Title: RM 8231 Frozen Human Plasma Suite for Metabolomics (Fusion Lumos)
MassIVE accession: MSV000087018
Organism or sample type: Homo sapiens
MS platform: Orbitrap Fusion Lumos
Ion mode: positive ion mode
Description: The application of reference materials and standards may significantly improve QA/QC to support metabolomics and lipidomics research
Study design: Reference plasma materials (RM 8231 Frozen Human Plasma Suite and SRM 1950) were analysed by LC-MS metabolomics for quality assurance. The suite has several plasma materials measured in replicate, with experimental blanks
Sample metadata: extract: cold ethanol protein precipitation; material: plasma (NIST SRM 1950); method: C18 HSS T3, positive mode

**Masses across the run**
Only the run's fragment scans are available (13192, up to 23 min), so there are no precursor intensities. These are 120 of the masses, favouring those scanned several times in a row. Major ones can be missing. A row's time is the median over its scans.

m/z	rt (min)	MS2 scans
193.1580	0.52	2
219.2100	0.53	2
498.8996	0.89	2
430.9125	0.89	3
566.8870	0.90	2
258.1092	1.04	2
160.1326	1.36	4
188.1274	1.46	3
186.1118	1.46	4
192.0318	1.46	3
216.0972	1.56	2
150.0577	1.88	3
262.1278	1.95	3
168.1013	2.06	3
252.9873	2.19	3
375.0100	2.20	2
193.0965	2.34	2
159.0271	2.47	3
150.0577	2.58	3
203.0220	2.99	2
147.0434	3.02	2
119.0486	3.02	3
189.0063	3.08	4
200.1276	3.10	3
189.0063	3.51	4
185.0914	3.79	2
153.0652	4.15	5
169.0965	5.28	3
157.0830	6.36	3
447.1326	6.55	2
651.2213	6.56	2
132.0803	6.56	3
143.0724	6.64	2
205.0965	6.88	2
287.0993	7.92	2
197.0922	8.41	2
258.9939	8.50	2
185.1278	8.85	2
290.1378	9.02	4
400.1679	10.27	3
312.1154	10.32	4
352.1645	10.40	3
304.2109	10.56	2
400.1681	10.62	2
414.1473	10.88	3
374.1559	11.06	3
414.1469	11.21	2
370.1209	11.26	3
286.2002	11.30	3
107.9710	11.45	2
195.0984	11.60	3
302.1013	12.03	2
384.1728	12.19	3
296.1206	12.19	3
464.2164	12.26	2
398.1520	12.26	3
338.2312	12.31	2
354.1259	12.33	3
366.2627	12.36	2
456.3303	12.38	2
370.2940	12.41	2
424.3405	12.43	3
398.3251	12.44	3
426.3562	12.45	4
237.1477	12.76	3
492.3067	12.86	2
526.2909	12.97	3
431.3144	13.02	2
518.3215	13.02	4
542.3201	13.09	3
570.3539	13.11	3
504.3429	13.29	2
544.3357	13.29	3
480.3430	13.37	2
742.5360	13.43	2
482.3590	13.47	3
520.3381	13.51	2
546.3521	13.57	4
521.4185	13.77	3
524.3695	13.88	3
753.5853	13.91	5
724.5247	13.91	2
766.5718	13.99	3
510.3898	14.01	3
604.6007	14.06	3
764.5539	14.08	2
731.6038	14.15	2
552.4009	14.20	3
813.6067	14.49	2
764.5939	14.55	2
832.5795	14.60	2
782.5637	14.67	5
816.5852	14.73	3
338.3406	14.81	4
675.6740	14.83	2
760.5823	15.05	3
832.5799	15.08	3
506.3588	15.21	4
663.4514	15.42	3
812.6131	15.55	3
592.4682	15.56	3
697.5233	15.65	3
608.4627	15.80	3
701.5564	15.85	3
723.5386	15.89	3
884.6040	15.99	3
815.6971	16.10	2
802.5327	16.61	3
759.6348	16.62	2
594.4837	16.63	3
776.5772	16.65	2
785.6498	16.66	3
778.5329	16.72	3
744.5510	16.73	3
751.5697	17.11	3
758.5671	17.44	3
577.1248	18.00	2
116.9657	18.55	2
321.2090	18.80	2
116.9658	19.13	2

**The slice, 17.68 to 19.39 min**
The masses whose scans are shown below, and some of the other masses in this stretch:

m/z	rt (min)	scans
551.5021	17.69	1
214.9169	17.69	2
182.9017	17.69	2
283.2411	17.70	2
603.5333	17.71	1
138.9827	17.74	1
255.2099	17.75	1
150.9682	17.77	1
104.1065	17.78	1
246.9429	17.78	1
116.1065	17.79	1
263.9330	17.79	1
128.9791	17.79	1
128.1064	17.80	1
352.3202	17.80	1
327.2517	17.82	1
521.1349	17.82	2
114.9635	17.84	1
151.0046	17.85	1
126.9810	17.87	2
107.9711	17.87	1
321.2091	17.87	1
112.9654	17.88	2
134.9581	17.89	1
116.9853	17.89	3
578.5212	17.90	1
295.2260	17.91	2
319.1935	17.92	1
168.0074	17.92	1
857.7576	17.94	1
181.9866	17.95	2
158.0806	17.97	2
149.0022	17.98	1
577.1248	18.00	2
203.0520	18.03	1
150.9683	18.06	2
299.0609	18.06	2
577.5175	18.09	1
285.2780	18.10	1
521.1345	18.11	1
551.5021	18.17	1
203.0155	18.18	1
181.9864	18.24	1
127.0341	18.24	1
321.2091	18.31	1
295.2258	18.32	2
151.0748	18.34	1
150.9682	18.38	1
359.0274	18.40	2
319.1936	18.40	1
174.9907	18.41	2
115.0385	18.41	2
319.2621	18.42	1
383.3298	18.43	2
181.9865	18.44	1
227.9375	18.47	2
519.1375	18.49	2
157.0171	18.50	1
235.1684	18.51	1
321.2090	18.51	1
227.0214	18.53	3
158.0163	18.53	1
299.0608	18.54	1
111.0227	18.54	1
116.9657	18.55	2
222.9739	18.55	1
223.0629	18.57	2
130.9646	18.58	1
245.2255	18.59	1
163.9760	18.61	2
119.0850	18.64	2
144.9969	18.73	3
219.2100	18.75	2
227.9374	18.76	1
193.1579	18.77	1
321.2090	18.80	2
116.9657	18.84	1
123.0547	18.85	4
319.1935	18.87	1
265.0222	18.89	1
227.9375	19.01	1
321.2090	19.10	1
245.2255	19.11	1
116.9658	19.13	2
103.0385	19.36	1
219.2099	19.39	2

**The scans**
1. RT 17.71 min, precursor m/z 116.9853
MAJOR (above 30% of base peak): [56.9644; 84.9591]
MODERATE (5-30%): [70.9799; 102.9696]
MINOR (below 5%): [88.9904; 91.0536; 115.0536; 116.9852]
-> Likely inorganic or metal-containing ion. (p = 0.80)

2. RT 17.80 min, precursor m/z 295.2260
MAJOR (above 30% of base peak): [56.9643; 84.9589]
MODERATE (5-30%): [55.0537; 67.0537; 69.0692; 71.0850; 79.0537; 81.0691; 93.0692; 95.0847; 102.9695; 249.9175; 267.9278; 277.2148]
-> Tentative composition C18H31O3+. Some main peaks are unassigned, so the spectrum may be mixed.

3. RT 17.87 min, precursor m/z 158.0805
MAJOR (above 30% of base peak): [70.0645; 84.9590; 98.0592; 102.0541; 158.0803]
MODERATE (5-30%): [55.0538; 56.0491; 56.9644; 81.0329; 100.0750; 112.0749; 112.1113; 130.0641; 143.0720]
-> C7H12NO3+; most likely C7H11NO3 as [M+H]+. No structure assigned. (p = 0.70).
Peak formulas, by exact mass:
- 55.0538: C4H7+
- 56.0491: C3H6N+
- 70.0645: C4H8N+ (loss of C3H4O3)
- 81.0329: C5H5O+ (loss of C2H7NO2)
- 98.0592: C5H8NO+ (loss of C2H4O2)
- 100.0750: C5H10NO+ (loss of C2H2O2)
- 102.0541: C4H8NO2+ (loss of C3H4O)
- 112.0749: C6H10NO+ (loss of CH2O2)
- 158.0803: C7H12NO3+ precursor

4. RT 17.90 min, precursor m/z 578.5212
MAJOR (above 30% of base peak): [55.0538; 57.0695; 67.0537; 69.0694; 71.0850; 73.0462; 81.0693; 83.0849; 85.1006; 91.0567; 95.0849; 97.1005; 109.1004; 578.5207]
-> Composition C37H69O4+; not identified further. What was isolated is the M+1 isotope of that ion. (p = 0.94)

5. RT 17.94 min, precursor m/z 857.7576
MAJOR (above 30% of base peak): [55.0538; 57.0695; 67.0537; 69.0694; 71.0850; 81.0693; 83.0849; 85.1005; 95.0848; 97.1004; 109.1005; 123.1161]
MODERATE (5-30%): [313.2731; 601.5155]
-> C55H101O6+; most likely C55H100O6 as [M+H]+. No structure assigned. (p = 0.82).
Peak formulas, by exact mass:
- 55.0538: C4H7+
- 57.0695: C4H9+
- 67.0537: C5H7+
- 69.0694: C5H9+
- 71.0850: C5H11+
- 81.0693: C6H9+
- 83.0849: C6H11+
- 85.1005: C6H13+
- 95.0848: C7H11+
- 97.1004: C7H13+
- 109.1005: C8H13+
- 123.1161: C9H15+
- 601.5155: C39H69O4+

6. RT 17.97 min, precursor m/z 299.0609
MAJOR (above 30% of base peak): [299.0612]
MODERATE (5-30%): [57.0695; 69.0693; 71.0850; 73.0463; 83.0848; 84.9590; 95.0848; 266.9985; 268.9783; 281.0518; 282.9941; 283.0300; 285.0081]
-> Fragments with one fitting formula: 95.0848 C7H11+, 83.0848 C6H11+, 71.0850 C5H11+, 69.0693 C5H9+, 57.0695 C4H9+.

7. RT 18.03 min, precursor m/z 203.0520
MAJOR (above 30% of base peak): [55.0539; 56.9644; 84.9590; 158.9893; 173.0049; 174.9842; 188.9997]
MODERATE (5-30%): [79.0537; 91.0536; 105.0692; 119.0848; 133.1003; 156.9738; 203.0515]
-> Tentative composition C6H12NaO6+. The call may need more than this one scan. Some main peaks are unassigned, so the spectrum may be mixed.

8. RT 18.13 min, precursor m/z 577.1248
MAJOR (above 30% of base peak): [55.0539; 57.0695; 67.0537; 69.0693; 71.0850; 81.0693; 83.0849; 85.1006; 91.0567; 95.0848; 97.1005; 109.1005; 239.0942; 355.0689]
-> Fragments with one fitting formula: 109.1005 C8H13+, 97.1005 C7H13+, 95.0848 C7H11+, 85.1006 C6H13+, 83.0849 C6H11+, 81.0693 C6H9+, 71.0850 C5H11+, 69.0693 C5H9+, 67.0537 C5H7+, 57.0695 C4H9+, 55.0539 C4H7+.

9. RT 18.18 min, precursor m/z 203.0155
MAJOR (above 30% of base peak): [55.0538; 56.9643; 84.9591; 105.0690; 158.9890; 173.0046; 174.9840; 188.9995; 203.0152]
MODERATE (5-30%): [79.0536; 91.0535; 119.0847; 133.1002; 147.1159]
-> Ranked ion formulas (unconfirmed): C11H7O2S+ 0.91. Losses from the precursor: C2H4 to 174.9840, CH2O to 173.0046.

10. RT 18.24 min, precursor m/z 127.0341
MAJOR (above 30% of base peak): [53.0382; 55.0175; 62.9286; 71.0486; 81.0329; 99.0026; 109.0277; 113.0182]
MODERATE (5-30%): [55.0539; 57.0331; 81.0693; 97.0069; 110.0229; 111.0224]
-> Losses from the precursor: C2H4 to 99.0026. Fragments with one fitting formula: 71.0486 C4H7O+.

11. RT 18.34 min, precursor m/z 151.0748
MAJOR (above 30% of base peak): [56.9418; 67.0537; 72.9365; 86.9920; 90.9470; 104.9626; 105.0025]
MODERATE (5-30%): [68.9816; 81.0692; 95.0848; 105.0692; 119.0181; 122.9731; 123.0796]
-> Tentative composition C9H11O2+. The call may need more than this one scan. Some main peaks are unassigned, so the spectrum may be mixed.

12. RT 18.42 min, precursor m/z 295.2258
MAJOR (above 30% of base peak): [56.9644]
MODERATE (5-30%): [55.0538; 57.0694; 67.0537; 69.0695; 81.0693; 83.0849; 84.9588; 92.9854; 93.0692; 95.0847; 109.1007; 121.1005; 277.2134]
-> Composition C18H31O3+; not identified further. (p = 1.00).
Peak formulas, by exact mass:
- 55.0538: C4H7+
- 57.0694: C4H9+
- 67.0537: C5H7+
- 69.0695: C5H9+
- 81.0693: C6H9+
- 83.0849: C6H11+
- 93.0692: C7H9+
- 95.0847: C7H11+
- 109.1007: C8H13+
- 121.1005: C9H13+
- 277.2134: C18H29O2+ (loss of H2O)

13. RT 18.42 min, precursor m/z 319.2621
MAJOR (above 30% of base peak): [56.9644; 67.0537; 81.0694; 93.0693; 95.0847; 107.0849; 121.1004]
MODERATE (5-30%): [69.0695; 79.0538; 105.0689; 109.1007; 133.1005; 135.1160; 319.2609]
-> Composition C21H35O2+; not identified further. (p = 1.00).
Peak formulas, by exact mass:
- 67.0537: C5H7+
- 69.0695: C5H9+
- 79.0538: C6H7+
- 81.0694: C6H9+
- 93.0693: C7H9+
- 95.0847: C7H11+
- 105.0689: C8H9+
- 107.0849: C8H11+
- 109.1007: C8H13+
- 121.1004: C9H13+
- 133.1005: C10H13+
- 135.1160: C10H15+
- 319.2609: C21H35O2+ precursor

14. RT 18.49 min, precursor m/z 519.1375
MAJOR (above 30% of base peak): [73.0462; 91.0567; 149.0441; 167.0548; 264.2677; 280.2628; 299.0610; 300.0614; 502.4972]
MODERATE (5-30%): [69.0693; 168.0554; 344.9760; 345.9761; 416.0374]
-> Fragments with one fitting formula: 167.0548 C6H7N4O2+, 69.0693 C5H9+.

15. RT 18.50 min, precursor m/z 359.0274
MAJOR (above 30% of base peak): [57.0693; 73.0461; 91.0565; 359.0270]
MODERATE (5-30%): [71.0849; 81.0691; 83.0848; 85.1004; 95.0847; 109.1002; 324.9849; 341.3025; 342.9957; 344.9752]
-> Fragments with one fitting formula: 109.1002 C8H13+, 95.0847 C7H11+, 85.1004 C6H13+, 83.0848 C6H11+, 81.0691 C6H9+, 71.0849 C5H11+, 57.0693 C4H9+.

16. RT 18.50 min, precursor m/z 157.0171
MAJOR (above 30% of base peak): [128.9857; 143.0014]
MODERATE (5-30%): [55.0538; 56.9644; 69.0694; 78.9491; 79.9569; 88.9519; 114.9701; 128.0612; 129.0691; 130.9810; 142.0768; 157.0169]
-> Losses from the precursor: C2H4 to 128.9857, C3H6 to 114.9701.

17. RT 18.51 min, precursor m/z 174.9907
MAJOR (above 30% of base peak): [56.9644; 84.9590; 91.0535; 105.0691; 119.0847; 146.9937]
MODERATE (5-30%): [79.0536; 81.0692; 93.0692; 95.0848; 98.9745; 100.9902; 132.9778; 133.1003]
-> Losses from the precursor: C2H2O3 to 100.9902.

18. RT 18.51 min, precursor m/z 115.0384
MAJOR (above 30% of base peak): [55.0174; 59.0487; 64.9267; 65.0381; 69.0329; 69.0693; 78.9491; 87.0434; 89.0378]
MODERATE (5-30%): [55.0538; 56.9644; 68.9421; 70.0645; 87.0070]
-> Losses from the precursor: CO to 87.0434, C2H4 to 87.0070, CH2O2 to 69.0329, C2H4O2 to 55.0174. Fragments with one fitting formula: 87.0434 C4H7O2+, 87.0070 C3H3O3+, 69.0329 C4H5O+, 65.0381 C5H5+, 59.0487 C3H7O+, 55.0538 C4H7+, 55.0174 C3H3O+.

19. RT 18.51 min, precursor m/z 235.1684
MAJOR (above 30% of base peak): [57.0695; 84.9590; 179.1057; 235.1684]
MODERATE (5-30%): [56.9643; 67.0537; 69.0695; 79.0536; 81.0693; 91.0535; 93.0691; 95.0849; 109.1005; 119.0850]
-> Tentatively 3,5-Ditert-butyl-4-hydroxybenzaldehyde, CC(C)(C)c1cc(C=O)cc(C(C)(C)C)c1O or a related isomer (C15H22O2, [M+H]+). (p = 0.53).
Structure candidates for C15H22O2 [M+H]+, most likely first:
- 3,5-Ditert-butyl-4-hydroxybenzaldehyde, CC(C)(C)c1cc(C=O)cc(C(C)(C)C)c1O 13%
- 3,5-Di-tert-butylsalicylaldehyde, CC(C)(C)c1cc(C=O)c(O)c(C(C)(C)C)c1 12%
- something else 75%
Peak formulas, by exact mass:
- 57.0695: C4H9+
- 67.0537: C5H7+
- 69.0695: C5H9+
- 79.0536: C6H7+
- 81.0693: C6H9+
- 91.0535: C7H7+
- 93.0691: C7H9+
- 95.0849: C7H11+
- 109.1005: C8H13+
- 119.0850: C9H11+
- 179.1057: C11H15O2+ (loss of C4H8)
- 235.1684: C15H23O2+ precursor

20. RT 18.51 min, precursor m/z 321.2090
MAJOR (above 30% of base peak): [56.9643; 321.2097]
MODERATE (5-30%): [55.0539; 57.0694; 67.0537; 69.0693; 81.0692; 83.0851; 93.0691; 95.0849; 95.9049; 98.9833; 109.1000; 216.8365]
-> Fragments with one fitting formula: 109.1000 C8H13+, 95.0849 C7H11+, 93.0691 C7H9+, 83.0851 C6H11+, 81.0692 C6H9+, 69.0693 C5H9+, 67.0537 C5H7+, 57.0694 C4H9+, 55.0539 C4H7+.

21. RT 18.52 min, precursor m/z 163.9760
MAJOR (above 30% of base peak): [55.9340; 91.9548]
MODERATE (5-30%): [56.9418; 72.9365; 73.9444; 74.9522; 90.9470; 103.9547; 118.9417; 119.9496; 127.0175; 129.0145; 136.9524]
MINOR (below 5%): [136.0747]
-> Likely inorganic or metal-containing ion. (p = 0.80)

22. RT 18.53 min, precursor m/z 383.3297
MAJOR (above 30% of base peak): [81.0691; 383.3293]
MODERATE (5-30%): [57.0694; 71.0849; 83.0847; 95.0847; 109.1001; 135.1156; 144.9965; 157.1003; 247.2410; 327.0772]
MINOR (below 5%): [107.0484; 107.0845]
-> Tentatively 3,5-cholestadien-7-one, CC(C)CCCC(C)C1CCC2C3C(=O)C=C4C=CCCC4(C)C3CCC12C or a related isomer (C27H42O, [M+H]+). (p = 0.51). Class: Steroids and steroid derivatives.
Structure candidates for C27H42O [M+H]+, most likely first:
- 3,5-cholestadien-7-one, CC(C)CCCC(C)C1CCC2C3C(=O)C=C4C=CCCC4(C)C3CCC12C 41%
- CC(C)CCCC(C)C1CCC2C3=CC=C4CC(=O)CCC4(C)C3CCC21C 20%
- CC(C)CCCC(C)C1CCC2C3=CC(=O)C4CC=CCC4(C)C3CCC21C 6%
- something else 33%
Peak formulas, by exact mass:
- 57.0694: C4H9+
- 71.0849: C5H11+
- 81.0691: C6H9+
- 83.0847: C6H11+
- 95.0847: C7H11+
- 107.0484: C7H7O+
- 107.0845: C8H11+
- 109.1001: C8H13+
- 135.1156: C10H15+
- 157.1003: C12H13+
- 247.2410: C18H31+
- 383.3293: C27H43O+ precursor

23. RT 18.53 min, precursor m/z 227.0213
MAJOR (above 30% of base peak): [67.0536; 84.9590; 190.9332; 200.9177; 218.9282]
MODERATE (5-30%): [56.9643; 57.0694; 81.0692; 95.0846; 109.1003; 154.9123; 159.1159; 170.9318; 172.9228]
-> Fragments with one fitting formula: 67.0536 C5H7+, 57.0694 C4H9+.

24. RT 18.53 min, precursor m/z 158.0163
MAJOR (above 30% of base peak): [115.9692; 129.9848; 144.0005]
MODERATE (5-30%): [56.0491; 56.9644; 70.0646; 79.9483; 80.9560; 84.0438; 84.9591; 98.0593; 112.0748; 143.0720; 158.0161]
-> Losses from the precursor: C2H4 to 129.9848, C3H6 to 115.9692.

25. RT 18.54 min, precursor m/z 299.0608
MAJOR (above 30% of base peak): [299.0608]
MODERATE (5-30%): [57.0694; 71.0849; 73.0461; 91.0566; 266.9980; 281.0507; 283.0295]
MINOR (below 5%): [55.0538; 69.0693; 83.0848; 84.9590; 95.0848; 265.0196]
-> Fragments with one fitting formula: 95.0848 C7H11+, 83.0848 C6H11+, 71.0849 C5H11+, 69.0693 C5H9+, 57.0694 C4H9+, 55.0538 C4H7+.

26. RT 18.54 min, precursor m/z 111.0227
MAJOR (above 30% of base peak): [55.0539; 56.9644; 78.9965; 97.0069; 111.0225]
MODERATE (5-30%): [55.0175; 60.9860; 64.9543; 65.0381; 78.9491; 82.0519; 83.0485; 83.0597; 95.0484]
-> Losses from the precursor: CH4O to 78.9965.

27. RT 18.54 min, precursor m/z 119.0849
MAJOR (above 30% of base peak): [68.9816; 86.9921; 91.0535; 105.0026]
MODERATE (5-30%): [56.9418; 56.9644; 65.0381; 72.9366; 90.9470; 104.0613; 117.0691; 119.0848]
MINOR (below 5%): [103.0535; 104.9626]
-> Composition C9H11+; not identified further. May be an in-source fragment. Some main peaks are unassigned, so the spectrum may be mixed.

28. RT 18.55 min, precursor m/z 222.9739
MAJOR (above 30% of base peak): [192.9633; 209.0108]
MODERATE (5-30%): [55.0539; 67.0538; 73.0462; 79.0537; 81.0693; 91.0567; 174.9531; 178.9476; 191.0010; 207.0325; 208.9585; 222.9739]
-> Losses from the precursor: CH2O to 192.9633.

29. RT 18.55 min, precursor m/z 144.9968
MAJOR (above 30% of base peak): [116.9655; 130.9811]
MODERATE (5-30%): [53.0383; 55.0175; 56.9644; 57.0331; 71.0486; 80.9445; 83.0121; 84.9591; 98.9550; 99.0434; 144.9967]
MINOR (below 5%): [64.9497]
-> Likely inorganic or metal-containing ion. A better scan would help confirm this. (p = 0.77)

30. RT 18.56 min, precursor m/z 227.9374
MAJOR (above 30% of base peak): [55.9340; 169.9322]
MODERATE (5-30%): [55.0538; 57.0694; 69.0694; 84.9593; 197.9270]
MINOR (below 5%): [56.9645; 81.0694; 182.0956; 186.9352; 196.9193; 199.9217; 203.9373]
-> Likely inorganic or metal-containing ion. (p = 0.80)

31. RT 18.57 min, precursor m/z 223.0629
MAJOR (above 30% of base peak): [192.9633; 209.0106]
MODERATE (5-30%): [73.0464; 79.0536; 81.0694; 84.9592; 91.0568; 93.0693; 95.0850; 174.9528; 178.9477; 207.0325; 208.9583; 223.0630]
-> Fragments with one fitting formula: 95.0850 C7H11+, 93.0693 C7H9+, 81.0694 C6H9+, 79.0536 C6H7+.

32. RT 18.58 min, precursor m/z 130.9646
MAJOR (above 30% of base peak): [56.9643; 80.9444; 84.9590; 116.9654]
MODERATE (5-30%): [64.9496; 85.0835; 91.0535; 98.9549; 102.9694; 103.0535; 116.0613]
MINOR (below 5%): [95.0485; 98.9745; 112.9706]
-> Losses from the precursor: CH2O2 to 84.9590, C2H2O3 to 56.9643.

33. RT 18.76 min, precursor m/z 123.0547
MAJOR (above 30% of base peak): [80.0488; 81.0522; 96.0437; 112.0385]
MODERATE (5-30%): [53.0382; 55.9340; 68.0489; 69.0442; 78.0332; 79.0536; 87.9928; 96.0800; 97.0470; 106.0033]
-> C6H7N2O+; most likely C6H6N2O as [M+H]+. No structure assigned. Some main peaks are unassigned, so the spectrum may be mixed.

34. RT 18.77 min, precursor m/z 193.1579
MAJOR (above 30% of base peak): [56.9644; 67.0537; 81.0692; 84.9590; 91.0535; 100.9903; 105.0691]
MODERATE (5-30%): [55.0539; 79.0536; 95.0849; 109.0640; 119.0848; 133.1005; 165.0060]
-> Composition C13H21O+; not identified further. (p = 1.00).
Peak formulas, by exact mass:
- 55.0539: C4H7+
- 67.0537: C5H7+
- 79.0536: C6H7+
- 81.0692: C6H9+
- 91.0535: C7H7+
- 95.0849: C7H11+ (loss of C6H10O)
- 105.0691: C8H9+ (loss of C5H12O)
- 109.0640: C7H9O+ (loss of C6H12)
- 119.0848: C9H11+ (loss of C4H10O)
- 133.1005: C10H13+ (loss of C3H8O)

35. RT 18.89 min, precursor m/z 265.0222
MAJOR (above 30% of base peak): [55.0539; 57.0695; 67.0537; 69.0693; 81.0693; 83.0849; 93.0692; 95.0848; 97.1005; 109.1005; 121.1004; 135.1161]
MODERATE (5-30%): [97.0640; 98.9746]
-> Ranked ion formulas (unconfirmed): C9H14ClN2OS2+ 0.26. Fragments with one fitting formula: 57.0695 C4H9+, 55.0539 C4H7+.

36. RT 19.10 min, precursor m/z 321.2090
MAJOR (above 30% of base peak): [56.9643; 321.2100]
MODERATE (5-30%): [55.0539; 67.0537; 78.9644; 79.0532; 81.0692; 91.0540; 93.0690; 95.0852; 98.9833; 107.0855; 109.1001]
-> Fragments with one fitting formula: 109.1001 C8H13+, 95.0852 C7H11+, 93.0690 C7H9+, 91.0540 C7H7+, 81.0692 C6H9+, 79.0532 C6H7+, 67.0537 C5H7+, 55.0539 C4H7+.

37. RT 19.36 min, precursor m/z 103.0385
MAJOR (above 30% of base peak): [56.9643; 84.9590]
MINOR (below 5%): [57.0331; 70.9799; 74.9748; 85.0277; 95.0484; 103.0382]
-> Tentative composition C4H7O3+. The call may need more than this one scan. Some main peaks are unassigned, so the spectrum may be mixed.

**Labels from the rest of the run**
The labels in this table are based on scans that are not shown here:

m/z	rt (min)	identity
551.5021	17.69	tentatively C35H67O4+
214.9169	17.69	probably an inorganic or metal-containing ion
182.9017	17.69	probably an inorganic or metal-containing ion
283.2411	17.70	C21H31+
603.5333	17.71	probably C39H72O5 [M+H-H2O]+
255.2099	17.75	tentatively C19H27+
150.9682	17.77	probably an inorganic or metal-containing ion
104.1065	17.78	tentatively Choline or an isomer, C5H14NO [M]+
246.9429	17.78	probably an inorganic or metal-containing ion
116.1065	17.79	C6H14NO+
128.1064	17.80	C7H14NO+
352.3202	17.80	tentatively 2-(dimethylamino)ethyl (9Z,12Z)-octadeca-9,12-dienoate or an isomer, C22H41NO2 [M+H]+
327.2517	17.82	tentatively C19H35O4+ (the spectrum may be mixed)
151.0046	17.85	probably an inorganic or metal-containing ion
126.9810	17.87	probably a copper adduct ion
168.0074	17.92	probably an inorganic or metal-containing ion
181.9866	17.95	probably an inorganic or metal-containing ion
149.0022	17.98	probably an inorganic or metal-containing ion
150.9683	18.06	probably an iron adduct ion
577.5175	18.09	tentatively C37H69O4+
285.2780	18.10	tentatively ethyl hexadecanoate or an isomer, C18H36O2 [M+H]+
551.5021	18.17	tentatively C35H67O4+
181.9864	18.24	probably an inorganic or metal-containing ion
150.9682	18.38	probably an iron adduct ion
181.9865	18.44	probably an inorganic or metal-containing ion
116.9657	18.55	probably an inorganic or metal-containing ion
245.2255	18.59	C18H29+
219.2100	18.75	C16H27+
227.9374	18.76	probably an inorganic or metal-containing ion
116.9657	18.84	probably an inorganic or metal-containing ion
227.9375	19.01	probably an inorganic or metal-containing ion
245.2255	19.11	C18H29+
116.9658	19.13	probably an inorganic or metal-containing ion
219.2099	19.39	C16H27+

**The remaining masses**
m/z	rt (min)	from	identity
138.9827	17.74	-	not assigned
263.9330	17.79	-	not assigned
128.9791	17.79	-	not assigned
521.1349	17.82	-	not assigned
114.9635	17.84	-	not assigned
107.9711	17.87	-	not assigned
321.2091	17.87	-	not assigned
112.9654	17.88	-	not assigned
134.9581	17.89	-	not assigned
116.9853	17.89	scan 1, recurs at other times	probably an inorganic or metal-containing ion (perhaps background, or a peak's tail)
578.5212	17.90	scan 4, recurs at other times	perhaps an isotope peak of C37H69O4+ (perhaps background, or a peak's tail)
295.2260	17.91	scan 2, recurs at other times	tentatively C18H31O3+ (the spectrum may be mixed) (perhaps background, or a peak's tail)
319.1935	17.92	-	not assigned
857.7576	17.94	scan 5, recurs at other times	probably C55H100O6 [M+H]+ (perhaps background, or a peak's tail)
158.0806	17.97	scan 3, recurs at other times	probably C7H11NO3 [M+H]+ (perhaps background, or a peak's tail)
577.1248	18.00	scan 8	not assigned
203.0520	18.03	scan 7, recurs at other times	tentatively C6H12NaO6+ (the spectrum may be mixed) (perhaps background, or a peak's tail)
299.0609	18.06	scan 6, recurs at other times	not assigned (perhaps background, or a peak's tail)
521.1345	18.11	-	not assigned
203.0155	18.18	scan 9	not assigned
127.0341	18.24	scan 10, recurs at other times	not assigned (perhaps background, or a peak's tail)
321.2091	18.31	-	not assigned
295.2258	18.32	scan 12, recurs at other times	C18H31O3+ (perhaps background, or a peak's tail)
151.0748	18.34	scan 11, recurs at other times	tentatively C9H11O2+ (the spectrum may be mixed) (perhaps background, or a peak's tail)
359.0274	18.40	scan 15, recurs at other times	not assigned (perhaps background, or a peak's tail)
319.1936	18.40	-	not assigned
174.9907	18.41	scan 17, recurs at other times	not assigned (perhaps background, or a peak's tail)
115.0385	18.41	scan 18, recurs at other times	not assigned (perhaps background, or a peak's tail)
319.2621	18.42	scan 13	C21H35O2+
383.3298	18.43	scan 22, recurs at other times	tentatively 3,5-cholestadien-7-one or an isomer, C27H42O [M+H]+ (perhaps background, or a peak's tail)
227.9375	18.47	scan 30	probably an inorganic or metal-containing ion
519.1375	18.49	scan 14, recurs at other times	not assigned (perhaps background, or a peak's tail)
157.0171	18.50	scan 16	not assigned
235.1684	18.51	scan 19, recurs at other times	tentatively 3,5-Ditert-butyl-4-hydroxybenzaldehyde or an isomer, C15H22O2 [M+H]+, usually a lab contaminant (perhaps background, or a peak's tail)
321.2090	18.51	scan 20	not assigned
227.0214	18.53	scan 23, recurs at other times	not assigned (perhaps background, or a peak's tail)
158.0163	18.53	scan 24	not assigned
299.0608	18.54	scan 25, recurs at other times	not assigned (perhaps background, or a peak's tail)
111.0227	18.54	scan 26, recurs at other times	not assigned (perhaps background, or a peak's tail)
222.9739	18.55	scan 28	not assigned
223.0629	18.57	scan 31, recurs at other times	not assigned (perhaps background, or a peak's tail)
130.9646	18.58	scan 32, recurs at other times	not assigned (perhaps background, or a peak's tail)
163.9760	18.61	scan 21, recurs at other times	probably an inorganic or metal-containing ion (perhaps background, or a peak's tail)
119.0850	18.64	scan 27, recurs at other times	probably C9H11+ (the spectrum may be mixed) (perhaps background, or a peak's tail)
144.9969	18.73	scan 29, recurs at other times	probably an inorganic or metal-containing ion (perhaps background, or a peak's tail)
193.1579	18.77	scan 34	C13H21O+
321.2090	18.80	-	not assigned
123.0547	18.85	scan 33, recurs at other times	probably C6H6N2O [M+H]+ (the spectrum may be mixed) (perhaps background, or a peak's tail)
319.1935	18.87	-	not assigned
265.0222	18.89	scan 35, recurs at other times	not assigned (perhaps background, or a peak's tail)
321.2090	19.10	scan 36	not assigned
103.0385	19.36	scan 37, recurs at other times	tentatively C4H7O3+ (the spectrum may be mixed) (perhaps background, or a peak's tail)